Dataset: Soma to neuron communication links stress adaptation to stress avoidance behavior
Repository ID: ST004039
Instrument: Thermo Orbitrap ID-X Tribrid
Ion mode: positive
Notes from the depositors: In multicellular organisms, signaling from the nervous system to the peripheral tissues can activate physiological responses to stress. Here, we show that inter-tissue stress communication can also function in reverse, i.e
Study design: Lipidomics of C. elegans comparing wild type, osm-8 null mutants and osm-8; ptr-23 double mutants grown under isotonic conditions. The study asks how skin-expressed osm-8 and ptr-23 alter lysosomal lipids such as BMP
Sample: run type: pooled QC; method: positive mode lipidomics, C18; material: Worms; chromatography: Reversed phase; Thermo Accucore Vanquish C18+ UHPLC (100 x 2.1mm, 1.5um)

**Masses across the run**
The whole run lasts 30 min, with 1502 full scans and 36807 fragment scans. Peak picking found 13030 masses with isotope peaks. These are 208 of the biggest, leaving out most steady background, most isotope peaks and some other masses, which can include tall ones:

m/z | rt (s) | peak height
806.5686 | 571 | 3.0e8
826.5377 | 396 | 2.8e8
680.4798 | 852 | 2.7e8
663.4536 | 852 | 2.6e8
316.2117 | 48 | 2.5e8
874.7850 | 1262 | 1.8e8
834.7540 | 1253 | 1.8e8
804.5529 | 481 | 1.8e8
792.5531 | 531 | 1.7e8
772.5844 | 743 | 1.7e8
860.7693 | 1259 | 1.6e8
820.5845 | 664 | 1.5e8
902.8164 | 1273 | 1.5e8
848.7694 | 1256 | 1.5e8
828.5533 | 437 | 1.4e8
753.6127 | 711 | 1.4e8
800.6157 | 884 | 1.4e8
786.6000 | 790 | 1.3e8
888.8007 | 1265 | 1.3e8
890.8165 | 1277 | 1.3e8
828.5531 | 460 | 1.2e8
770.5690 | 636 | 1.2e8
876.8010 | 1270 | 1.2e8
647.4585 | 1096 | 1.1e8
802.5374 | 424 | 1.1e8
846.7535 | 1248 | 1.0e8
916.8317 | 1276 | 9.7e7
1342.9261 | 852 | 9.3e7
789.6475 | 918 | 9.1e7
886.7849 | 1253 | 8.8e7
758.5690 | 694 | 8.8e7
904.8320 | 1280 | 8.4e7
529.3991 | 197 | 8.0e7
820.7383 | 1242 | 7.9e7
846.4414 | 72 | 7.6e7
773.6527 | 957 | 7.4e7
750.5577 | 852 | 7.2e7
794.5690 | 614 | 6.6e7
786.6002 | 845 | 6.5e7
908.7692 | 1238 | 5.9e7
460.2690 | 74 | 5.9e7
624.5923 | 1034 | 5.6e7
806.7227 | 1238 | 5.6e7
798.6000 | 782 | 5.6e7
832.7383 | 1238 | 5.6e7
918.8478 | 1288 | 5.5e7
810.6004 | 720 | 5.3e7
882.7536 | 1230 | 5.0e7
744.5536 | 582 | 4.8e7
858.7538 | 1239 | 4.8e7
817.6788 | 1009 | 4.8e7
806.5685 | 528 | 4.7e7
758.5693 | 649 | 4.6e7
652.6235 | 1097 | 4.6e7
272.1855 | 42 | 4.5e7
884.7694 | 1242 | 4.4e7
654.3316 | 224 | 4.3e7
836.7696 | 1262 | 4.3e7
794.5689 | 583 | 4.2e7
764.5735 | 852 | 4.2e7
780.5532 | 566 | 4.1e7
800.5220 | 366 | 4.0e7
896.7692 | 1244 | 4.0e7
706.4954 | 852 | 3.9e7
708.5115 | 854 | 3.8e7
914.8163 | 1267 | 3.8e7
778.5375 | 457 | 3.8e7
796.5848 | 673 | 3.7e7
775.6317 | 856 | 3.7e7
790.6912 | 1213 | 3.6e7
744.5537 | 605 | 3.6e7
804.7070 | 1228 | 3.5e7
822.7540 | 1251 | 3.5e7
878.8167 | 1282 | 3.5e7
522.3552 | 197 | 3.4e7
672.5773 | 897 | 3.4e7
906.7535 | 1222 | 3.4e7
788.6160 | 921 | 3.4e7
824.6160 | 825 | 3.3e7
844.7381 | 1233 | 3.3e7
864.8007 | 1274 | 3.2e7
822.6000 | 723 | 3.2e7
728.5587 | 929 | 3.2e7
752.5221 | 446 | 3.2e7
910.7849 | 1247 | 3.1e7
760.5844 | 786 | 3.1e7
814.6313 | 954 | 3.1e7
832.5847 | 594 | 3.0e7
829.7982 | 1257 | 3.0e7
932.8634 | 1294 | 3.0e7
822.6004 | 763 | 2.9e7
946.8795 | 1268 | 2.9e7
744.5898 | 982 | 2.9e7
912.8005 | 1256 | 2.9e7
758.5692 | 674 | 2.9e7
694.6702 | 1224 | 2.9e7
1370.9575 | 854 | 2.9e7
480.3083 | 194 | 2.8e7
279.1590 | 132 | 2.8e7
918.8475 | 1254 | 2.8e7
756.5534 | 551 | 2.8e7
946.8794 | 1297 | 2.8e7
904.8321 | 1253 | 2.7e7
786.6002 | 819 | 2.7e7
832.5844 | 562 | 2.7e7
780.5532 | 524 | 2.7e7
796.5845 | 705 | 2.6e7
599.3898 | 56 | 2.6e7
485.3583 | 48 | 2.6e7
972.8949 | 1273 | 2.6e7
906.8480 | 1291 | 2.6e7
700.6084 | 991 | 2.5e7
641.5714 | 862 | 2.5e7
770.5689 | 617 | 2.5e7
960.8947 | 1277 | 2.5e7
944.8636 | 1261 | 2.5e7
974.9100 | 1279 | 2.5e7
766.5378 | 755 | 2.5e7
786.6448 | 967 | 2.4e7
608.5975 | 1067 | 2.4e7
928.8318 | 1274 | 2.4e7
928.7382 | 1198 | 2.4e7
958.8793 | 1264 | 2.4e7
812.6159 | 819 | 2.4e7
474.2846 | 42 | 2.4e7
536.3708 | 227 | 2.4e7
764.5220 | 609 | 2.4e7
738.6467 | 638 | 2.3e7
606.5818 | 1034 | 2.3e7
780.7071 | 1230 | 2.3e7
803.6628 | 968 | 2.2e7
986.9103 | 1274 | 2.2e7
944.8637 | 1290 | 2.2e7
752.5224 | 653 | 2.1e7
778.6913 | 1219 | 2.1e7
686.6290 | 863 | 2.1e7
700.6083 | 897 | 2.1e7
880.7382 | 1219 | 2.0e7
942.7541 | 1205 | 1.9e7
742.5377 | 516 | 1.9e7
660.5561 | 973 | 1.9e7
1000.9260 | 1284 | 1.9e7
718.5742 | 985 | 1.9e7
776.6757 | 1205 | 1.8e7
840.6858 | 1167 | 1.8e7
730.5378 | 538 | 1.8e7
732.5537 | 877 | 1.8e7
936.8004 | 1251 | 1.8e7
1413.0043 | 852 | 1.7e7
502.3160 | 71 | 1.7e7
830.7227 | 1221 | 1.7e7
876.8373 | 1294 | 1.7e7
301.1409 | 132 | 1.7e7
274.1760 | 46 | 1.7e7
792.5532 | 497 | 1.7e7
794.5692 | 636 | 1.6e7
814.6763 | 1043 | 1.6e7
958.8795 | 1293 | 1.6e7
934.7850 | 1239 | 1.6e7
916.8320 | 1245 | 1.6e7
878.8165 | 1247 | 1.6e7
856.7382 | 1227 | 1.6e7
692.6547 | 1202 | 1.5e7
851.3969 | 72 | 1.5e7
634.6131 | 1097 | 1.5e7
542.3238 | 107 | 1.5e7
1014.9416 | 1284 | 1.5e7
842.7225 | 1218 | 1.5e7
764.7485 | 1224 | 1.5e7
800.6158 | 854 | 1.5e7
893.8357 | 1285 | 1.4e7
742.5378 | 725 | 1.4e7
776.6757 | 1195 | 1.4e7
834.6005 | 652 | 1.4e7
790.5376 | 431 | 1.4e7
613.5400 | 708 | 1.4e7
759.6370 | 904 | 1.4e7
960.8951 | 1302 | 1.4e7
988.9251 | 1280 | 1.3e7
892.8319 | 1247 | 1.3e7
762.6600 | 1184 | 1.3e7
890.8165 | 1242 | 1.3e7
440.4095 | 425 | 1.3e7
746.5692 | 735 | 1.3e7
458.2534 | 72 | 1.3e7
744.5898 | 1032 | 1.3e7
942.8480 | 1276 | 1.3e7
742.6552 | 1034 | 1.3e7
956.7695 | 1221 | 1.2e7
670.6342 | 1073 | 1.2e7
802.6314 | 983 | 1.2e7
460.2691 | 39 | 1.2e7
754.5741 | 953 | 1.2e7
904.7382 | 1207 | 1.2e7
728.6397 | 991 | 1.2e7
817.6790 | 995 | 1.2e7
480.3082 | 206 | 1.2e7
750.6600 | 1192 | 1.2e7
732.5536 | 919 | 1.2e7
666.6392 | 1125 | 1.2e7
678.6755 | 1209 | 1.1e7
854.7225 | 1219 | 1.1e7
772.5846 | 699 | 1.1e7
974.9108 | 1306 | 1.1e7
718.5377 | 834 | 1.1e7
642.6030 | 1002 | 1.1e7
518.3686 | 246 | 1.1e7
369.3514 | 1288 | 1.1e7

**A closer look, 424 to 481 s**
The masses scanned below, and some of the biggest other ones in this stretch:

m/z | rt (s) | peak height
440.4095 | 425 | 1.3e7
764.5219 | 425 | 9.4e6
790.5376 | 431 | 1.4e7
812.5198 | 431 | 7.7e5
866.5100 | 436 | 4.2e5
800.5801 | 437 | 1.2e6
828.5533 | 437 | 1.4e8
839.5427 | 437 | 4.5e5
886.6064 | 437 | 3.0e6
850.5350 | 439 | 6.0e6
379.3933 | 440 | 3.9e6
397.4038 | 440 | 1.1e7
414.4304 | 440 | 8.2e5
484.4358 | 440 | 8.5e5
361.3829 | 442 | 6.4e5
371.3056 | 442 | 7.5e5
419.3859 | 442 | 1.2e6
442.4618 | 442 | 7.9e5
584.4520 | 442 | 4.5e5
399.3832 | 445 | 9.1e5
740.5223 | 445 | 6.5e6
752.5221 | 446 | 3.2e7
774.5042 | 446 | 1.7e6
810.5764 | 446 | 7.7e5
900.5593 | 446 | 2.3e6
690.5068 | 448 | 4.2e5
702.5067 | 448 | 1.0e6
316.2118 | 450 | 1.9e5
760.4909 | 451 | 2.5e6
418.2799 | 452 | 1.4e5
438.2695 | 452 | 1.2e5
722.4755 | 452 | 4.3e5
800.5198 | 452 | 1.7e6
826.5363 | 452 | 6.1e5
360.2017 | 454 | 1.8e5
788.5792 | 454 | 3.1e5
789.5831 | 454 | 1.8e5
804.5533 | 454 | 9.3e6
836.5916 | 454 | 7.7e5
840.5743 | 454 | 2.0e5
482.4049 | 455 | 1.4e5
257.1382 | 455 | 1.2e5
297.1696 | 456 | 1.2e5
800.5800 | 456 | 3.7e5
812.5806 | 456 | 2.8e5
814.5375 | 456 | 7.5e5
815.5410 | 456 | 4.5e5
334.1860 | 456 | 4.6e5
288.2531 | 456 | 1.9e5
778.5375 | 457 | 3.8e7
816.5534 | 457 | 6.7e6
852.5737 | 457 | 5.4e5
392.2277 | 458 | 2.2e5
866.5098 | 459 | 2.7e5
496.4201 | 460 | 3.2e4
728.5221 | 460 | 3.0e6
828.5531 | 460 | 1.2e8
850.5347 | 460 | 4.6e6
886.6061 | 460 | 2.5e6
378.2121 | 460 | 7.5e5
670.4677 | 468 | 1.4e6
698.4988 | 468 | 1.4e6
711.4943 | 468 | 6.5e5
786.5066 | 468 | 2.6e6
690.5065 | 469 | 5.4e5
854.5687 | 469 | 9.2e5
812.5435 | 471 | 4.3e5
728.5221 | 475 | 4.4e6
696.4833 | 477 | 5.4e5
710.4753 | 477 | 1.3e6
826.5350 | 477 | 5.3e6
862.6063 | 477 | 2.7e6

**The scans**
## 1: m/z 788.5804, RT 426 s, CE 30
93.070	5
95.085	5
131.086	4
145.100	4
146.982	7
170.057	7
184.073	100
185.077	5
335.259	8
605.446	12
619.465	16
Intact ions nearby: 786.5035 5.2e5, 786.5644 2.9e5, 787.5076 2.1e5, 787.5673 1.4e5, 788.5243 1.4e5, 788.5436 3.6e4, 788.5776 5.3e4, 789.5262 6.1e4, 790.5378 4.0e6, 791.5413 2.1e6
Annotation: A weak lead: PS O-37:2, C43H82NO9P, [M+H]+. Estimated probability 0.67. The spectrum may be mixed.
Peak formulas, by exact mass:
184.073: C5H15NO4P+
170.057: C4H13NO4P+
145.100: C11H13+
131.086: C10H11+
95.085: C7H11+
93.070: C7H9+

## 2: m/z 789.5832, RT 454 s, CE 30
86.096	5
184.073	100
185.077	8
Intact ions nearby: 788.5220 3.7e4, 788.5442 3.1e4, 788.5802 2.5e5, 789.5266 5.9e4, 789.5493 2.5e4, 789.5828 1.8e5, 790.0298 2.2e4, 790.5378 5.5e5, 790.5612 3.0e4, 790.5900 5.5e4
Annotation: A weak lead: PS O-37:2, C43H82NO9P, [M+H]+. What was isolated is the M+1 isotope of that ion. Estimated probability 0.66.

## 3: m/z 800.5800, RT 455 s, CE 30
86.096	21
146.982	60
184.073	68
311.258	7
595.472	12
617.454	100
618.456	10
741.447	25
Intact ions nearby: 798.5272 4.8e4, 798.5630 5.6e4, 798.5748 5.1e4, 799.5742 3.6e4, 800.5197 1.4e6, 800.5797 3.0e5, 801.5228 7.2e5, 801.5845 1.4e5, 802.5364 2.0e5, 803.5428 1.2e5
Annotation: Ion C44H83NO9P+, likely [M+H]+ of C44H82NO9P; structure open. Estimated probability 0.71. Class: Glycerophospholipids. The spectrum may be mixed.
Peak formulas, by exact mass:
617.454: C34H66O7P+
595.472: C35H66NO4P+•
311.258: C19H35O3+
184.073: C5H15NO4P+
86.096: C5H12N+

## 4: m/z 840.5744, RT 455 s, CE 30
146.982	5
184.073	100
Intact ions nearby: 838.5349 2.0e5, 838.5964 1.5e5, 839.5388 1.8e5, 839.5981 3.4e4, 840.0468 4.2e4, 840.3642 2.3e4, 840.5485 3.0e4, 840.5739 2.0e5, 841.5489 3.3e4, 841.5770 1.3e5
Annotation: Tentative composition C46H83NO10P+. Estimated probability 0.81. Class: Glycerophospholipids.
Peak formulas, by exact mass:
184.073: C5H15NO4P+
Structure candidates for C46H83NO10P [M+H]+, most likely first:
CCCCCC=CCC1OC1CCCCCCCC(=O)OC(COC(=O)CCCCCCCCCCc1oc(CCC)c(C)c1C)COP(=O)(O)OCC[N+](C)(C)C, p=0.04
CCCCCC=CCC1OC1CCCCCCCC(=O)OC(COC(=O)CCCCCCCCc1oc(CCCCC)c(C)c1C)COP(=O)(O)OCC[N+](C)(C)C, p=0.04
CCCCCC=CCC1OC1CCCCCCCC(=O)OCC(COP(=O)(O)OCC[N+](C)(C)C)OC(=O)CCCCCCCCCCc1oc(CCC)c(C)c1C, p=0.04
CCCCCC1OC1CC=CCCCCCCCC(=O)OCC(COP(=O)(O)OCC[N+](C)(C)C)OC(=O)CCCCCCCCCCc1oc(CCC)c(C)c1C, p=0.03
something else, p=0.85

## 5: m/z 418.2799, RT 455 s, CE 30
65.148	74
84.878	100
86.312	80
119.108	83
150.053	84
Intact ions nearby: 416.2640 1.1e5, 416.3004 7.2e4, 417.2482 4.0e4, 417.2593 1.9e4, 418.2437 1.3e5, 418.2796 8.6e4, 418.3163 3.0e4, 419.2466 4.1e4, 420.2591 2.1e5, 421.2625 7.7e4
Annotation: Tentative composition C21H40NO7+. This ion alone may not settle the call. Some main peaks are unassigned, so the spectrum may be mixed. The spectrum may be mixed.

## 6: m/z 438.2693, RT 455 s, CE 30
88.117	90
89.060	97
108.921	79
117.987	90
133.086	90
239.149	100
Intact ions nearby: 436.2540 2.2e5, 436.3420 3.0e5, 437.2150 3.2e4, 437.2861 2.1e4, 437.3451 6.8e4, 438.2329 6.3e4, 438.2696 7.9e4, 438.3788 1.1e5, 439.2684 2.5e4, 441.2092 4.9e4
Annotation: Tentative composition C20H40NO9+. This ion alone may not settle the call. Estimated probability 0.60. The spectrum may be mixed.
Peak formulas, by exact mass:
239.149: C10H23O6+
133.086: C6H13O3+
89.060: C4H9O2+

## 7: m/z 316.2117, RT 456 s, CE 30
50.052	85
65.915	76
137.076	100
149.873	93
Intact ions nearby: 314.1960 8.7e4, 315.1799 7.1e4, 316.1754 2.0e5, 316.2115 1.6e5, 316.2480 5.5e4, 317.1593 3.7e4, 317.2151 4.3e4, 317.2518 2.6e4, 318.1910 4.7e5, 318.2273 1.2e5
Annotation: Tentative composition C16H30NO5+. This scan alone may not settle the call. Some main peaks are unassigned, so the spectrum may be mixed. The spectrum may be mixed.

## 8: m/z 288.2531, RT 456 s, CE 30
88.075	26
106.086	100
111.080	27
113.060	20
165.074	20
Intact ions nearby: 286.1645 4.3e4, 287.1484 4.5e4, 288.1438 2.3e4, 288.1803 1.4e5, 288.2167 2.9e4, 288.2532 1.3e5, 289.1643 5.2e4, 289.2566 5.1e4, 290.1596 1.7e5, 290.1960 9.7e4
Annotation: Ion C16H34NO3+, likely [M+H]+ of C16H33NO3; structure open. Estimated probability 0.75. The spectrum may be mixed.
Peak formulas, by exact mass:
113.060: C6H9O2+
111.080: C7H11O+
106.086: C4H12NO2+
88.075: C4H10NO+
Structure candidates for C16H33NO3 [M+H]+, most likely first:
Lauryl diethanolamide, CCCCCCCCCCCC(=O)N(CCO)CCO, p=0.32
something else, p=0.68

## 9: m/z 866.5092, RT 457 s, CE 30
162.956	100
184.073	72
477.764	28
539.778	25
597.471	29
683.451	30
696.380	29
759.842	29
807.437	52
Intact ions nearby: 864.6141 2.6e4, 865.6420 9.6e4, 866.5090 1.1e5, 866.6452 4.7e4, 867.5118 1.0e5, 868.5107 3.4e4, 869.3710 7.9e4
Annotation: Likely the lipid PC 40:9 (C48H78NO8P, [M+K]+). This ion alone may not settle the call. Estimated probability 0.82.
Peak formulas, by exact mass:
807.437: C45H69KO8P+ loss of C3H9N
696.380: C38H60KNO6P+
162.956: C2H5KO4P+

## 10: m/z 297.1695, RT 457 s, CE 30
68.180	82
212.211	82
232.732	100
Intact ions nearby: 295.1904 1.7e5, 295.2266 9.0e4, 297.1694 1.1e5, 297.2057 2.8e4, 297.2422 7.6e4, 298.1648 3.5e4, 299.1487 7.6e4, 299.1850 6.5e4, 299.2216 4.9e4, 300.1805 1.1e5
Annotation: Tentative composition C16H25O5+. This ion alone may not settle the call. Some main peaks are unassigned, so the spectrum may be mixed.

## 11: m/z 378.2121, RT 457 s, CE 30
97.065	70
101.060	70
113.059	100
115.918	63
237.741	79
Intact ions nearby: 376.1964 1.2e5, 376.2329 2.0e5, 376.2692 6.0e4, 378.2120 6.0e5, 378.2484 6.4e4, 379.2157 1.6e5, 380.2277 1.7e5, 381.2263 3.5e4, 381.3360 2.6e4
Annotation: Tentative composition C17H32NO8+. This scan alone may not settle the call. Estimated probability 0.84.
Peak formulas, by exact mass:
113.059: C6H9O2+
101.060: C5H9O2+
97.065: C6H9O+

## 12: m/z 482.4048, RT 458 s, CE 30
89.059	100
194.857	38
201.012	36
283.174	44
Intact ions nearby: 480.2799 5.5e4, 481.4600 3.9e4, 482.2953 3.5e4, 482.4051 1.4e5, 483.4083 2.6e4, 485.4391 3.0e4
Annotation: Ion C25H56NO7+, likely [M+NH4]+ of C25H52O7; structure open. This scan alone may not settle the call. Estimated probability 0.92.
Peak formulas, by exact mass:
283.174: C12H27O7+

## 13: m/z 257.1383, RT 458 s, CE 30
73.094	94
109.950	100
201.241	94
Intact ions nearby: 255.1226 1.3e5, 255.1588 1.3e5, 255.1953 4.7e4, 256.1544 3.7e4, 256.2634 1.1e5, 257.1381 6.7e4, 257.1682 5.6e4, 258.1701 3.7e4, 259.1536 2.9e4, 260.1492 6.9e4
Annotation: Tentative composition C13H21O5+. This ion alone may not settle the call. Some main peaks are unassigned, so the spectrum may be mixed.

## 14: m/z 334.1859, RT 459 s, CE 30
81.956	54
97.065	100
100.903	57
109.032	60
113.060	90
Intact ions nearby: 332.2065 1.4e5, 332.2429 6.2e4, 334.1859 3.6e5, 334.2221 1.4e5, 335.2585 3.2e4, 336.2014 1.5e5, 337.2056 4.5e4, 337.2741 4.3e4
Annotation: Ion C15H28NO7+, likely [M+NH4]+ of C15H24O7; structure open. This scan alone may not settle the call. Estimated probability 0.75.
Peak formulas, by exact mass:
113.060: C6H9O2+
97.065: C6H9O+

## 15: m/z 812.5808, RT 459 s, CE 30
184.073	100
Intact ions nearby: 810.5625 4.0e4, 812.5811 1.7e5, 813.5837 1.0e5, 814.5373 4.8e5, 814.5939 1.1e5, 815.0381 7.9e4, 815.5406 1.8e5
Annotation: Tentative composition C45H83NO9P+.
Peak formulas, by exact mass:
184.073: C5H15NO4P+

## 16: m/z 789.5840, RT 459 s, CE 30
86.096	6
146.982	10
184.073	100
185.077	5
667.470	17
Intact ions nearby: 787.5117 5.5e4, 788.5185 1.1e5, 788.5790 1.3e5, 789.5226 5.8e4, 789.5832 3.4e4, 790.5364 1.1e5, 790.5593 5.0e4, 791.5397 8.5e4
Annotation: A weak lead: PS O-37:2, C43H82NO9P, [M+H]+. What was isolated is the M+1 isotope of that ion. Estimated probability 0.66. The spectrum may be mixed.

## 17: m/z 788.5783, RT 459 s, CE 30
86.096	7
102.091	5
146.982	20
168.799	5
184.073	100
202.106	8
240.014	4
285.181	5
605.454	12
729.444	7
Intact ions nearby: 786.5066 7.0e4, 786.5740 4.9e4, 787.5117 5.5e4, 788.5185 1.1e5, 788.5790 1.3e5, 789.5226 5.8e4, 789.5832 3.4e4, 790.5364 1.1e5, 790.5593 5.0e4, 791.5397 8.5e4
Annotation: A weak lead: PS O-37:2, C43H82NO9P, [M+H]+. Estimated probability 0.69.
Peak formulas, by exact mass:
605.454: C33H66O7P+
285.181: C12H30O5P+
202.106: C9H16NO4+
184.073: C5H15NO4P+
102.091: C5H12NO+
86.096: C5H12N+

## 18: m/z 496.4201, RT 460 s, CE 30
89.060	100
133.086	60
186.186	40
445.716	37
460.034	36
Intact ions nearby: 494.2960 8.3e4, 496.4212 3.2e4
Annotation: Tentative composition C26H58NO7+. This scan alone may not settle the call. Estimated probability 0.70.
Structure candidates for C26H54O7 [M+NH4]+, most likely first:
3,6,9,12,15,18-Hexaoxadotriacontan-1-ol, CCCCCCCCCCCCCCOCCOCCOCCOCCOCCOCCO, p=0.22
something else, p=0.78

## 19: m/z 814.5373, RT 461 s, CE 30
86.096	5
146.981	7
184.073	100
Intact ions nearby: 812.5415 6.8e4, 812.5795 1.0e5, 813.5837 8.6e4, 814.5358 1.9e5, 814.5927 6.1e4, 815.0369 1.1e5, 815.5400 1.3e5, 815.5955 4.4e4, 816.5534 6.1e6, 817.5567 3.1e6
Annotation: Tentative composition C47H77NO8P+.
Peak formulas, by exact mass:
184.073: C5H15NO4P+
86.096: C5H12N+

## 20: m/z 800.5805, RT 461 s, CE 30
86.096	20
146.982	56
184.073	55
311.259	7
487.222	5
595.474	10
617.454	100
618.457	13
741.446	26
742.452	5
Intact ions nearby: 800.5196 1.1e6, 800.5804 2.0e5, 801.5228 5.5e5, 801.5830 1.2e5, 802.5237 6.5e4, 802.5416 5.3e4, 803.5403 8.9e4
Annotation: Ion C44H83NO9P+, likely [M+H]+ of C44H82NO9P; structure open. Estimated probability 0.70. Class: Glycerophospholipids. The spectrum may be mixed.
Peak formulas, by exact mass:
617.454: C34H66O7P+
184.073: C5H15NO4P+
86.096: C5H12N+

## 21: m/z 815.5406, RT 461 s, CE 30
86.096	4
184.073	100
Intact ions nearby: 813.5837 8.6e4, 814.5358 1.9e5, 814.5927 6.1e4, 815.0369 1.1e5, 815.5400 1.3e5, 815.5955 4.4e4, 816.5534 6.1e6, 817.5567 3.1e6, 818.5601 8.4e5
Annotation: Likely the lipid PE 42:9 (C47H76NO8P, [M+H]+). What was isolated is the M+1 isotope of that ion. Estimated probability 0.85. The spectrum may be mixed.

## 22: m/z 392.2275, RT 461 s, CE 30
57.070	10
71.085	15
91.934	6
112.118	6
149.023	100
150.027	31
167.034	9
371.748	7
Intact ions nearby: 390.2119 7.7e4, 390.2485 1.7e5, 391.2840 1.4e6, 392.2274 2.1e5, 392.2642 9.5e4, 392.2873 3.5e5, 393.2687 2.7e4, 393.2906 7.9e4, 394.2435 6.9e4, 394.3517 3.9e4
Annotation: Tentative composition C18H34NO8+. The call may need more than this one scan. Estimated probability 0.72. The spectrum may be mixed.
Peak formulas, by exact mass:
167.034: C8H7O4+
149.023: C8H5O3+
71.085: C5H11+
57.070: C4H9+

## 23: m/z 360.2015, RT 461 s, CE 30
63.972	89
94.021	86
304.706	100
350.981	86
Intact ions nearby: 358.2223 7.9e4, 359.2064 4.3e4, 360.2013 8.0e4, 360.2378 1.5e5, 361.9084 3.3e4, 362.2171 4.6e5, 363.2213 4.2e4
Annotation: Tentative composition C17H30NO7+. This ion alone may not settle the call. Some main peaks are unassigned, so the spectrum may be mixed. The spectrum may be mixed.

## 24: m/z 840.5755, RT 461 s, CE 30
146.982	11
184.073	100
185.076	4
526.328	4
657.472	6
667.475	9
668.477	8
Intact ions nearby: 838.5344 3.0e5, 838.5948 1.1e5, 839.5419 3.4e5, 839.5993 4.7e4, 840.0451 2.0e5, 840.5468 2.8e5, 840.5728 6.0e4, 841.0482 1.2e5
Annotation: Likely the lipid PC 38:5;O2 (C46H82NO10P, [M+H]+). Estimated probability 0.75. The spectrum may be mixed.
Peak formulas, by exact mass:
657.472: C40H65O7+
526.328: C28H49NO6P+
184.073: C5H15NO4P+

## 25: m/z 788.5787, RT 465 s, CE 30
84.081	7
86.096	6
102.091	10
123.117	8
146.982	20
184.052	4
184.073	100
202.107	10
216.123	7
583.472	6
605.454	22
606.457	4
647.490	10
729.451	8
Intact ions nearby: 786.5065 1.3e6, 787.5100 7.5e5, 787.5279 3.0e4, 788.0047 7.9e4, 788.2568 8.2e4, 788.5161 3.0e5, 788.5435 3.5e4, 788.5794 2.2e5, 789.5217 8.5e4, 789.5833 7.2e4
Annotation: A weak lead: PS O-37:2, C43H82NO9P, [M+H]+. This scan alone may not settle the call. Estimated probability 0.66. The spectrum may be mixed.
Peak formulas, by exact mass:
605.454: C33H66O7P+
216.123: C10H18NO4+
202.107: C9H16NO4+
184.073: C5H15NO4P+
123.117: C9H15+
102.091: C5H12NO+
86.096: C5H12N+
84.081: C5H10N+

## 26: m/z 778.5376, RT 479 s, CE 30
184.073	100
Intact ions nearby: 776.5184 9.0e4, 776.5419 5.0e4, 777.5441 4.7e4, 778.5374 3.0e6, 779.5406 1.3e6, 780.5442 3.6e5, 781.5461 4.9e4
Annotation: Ion C44H77NO8P+, likely [M+H]+ of C44H76NO8P; structure open. Estimated probability 0.97. Class: Glycerophospholipids.
Peak formulas, by exact mass:
184.073: C5H15NO4P+

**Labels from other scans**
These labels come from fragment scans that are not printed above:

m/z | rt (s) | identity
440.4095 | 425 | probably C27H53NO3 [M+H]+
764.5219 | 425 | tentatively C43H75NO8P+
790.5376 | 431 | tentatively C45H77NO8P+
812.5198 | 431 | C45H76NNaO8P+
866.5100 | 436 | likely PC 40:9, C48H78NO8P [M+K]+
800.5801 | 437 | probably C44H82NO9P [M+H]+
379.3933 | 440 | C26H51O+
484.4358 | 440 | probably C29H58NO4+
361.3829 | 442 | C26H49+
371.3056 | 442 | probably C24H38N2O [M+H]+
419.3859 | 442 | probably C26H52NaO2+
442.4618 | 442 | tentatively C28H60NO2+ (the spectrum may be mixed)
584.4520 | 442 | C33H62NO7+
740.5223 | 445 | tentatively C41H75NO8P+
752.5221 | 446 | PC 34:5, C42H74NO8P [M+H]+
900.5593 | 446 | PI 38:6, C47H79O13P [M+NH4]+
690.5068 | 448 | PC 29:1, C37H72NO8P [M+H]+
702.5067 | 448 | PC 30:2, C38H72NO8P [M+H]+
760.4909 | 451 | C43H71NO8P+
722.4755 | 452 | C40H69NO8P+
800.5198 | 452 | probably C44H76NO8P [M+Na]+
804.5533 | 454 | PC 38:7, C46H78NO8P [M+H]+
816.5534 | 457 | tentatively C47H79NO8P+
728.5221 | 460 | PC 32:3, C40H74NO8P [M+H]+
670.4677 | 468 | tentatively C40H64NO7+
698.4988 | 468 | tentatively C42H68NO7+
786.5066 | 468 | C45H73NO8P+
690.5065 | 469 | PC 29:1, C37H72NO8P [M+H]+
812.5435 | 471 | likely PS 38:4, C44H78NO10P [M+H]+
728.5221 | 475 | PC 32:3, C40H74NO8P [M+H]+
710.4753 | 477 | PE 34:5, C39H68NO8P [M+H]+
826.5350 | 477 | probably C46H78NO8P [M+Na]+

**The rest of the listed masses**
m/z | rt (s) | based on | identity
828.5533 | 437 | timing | probably [M+H]+ of the molecule that gives 866.5100 (likely PC 40:9)
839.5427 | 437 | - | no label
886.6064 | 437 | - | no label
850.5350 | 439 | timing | probably [M+Na]+ of the molecule that gives 866.5100 (likely PC 40:9)
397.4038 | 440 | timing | probably [M+H]+ of the molecule that gives 419.3859 (C26H52O2)
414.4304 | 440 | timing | probably [M+NH4]+ of the molecule that gives 419.3859 (C26H52O2)
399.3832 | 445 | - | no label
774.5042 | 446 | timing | probably [M+Na]+ of the molecule that gives 752.5221 (PC 34:5)
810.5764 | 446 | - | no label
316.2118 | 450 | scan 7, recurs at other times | tentatively C16H30NO5+ (the spectrum may be mixed) (perhaps background, or a peak's tail)
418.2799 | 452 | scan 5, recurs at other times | tentatively C21H40NO7+ (the spectrum may be mixed) (perhaps background, or a peak's tail)
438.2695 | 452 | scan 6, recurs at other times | tentatively C20H40NO9+ (the spectrum may be mixed) (perhaps background, or a peak's tail)
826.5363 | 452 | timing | probably [M+Na]+ of the molecule that gives 804.5533 (PC 38:7)
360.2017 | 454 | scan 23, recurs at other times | tentatively C17H30NO7+ (the spectrum may be mixed) (perhaps background, or a peak's tail)
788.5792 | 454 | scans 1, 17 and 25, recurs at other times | tentatively PS O-37:2, C43H82NO9P [M+H]+ (the spectrum may be mixed) (perhaps background, or a peak's tail)
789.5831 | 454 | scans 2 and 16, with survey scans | probably an isotope peak of 788.5792
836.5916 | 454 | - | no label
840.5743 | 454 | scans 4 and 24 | likely PC 38:5;O2, C46H82NO10P [M+H]+ (the spectrum may be mixed)
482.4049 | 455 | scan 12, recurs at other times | probably C25H52O7 [M+NH4]+ (perhaps background, or a peak's tail)
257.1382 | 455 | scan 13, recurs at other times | tentatively C13H21O5+ (the spectrum may be mixed) (perhaps background, or a peak's tail)
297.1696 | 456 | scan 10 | tentatively C16H25O5+ (the spectrum may be mixed)
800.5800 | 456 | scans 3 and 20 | probably C44H82NO9P [M+H]+ (the spectrum may be mixed)
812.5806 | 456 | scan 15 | tentatively C45H83NO9P+
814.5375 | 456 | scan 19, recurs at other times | tentatively C47H77NO8P+ (perhaps background, or a peak's tail)
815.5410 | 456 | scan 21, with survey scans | probably an isotope peak of 814.5375
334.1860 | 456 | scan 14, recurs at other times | probably C15H24O7 [M+NH4]+ (perhaps background, or a peak's tail)
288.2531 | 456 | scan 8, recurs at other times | probably C16H33NO3 [M+H]+ (the spectrum may be mixed) (perhaps background, or a peak's tail)
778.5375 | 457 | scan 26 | probably C44H76NO8P [M+H]+
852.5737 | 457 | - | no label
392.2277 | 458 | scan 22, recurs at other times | tentatively C18H34NO8+ (the spectrum may be mixed) (perhaps background, or a peak's tail)
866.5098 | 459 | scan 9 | likely PC 40:9, C48H78NO8P [M+K]+
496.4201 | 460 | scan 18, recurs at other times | tentatively C26H58NO7+ (perhaps background, or a peak's tail)
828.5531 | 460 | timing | probably [M+H]+ of the molecule that gives 866.5098 (likely PC 40:9)
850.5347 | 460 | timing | probably [M+Na]+ of the molecule that gives 866.5098 (likely PC 40:9)
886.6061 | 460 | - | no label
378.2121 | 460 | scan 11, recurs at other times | tentatively C17H32NO8+ (perhaps background, or a peak's tail)
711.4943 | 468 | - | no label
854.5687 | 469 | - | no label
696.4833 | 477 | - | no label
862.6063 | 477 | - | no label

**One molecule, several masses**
- At 436 s, 3 masses probably come from one molecule, likely PC 40:9 (C48H78NO8P): 866.5100 [M+K]+, 828.5533 [M+H]+ and 850.5350 [M+Na]+.
- At 442 s, 3 masses probably come from one molecule, C26H52O2: 419.3859 [M+Na]+, 397.4038 [M+H]+ and 414.4304 [M+NH4]+.
- At 446 s, 2 masses probably come from one molecule, PC 34:5 (C42H74NO8P): 752.5221 [M+H]+ and 774.5042 [M+Na]+.
- At 454 s, 2 masses probably come from one molecule, PC 38:7 (C46H78NO8P): 804.5533 [M+H]+ and 826.5363 [M+Na]+.
- At 459 s, 3 masses probably come from one molecule, likely PC 40:9 (C48H78NO8P): 866.5098 [M+K]+, 828.5531 [M+H]+ and 850.5347 [M+Na]+.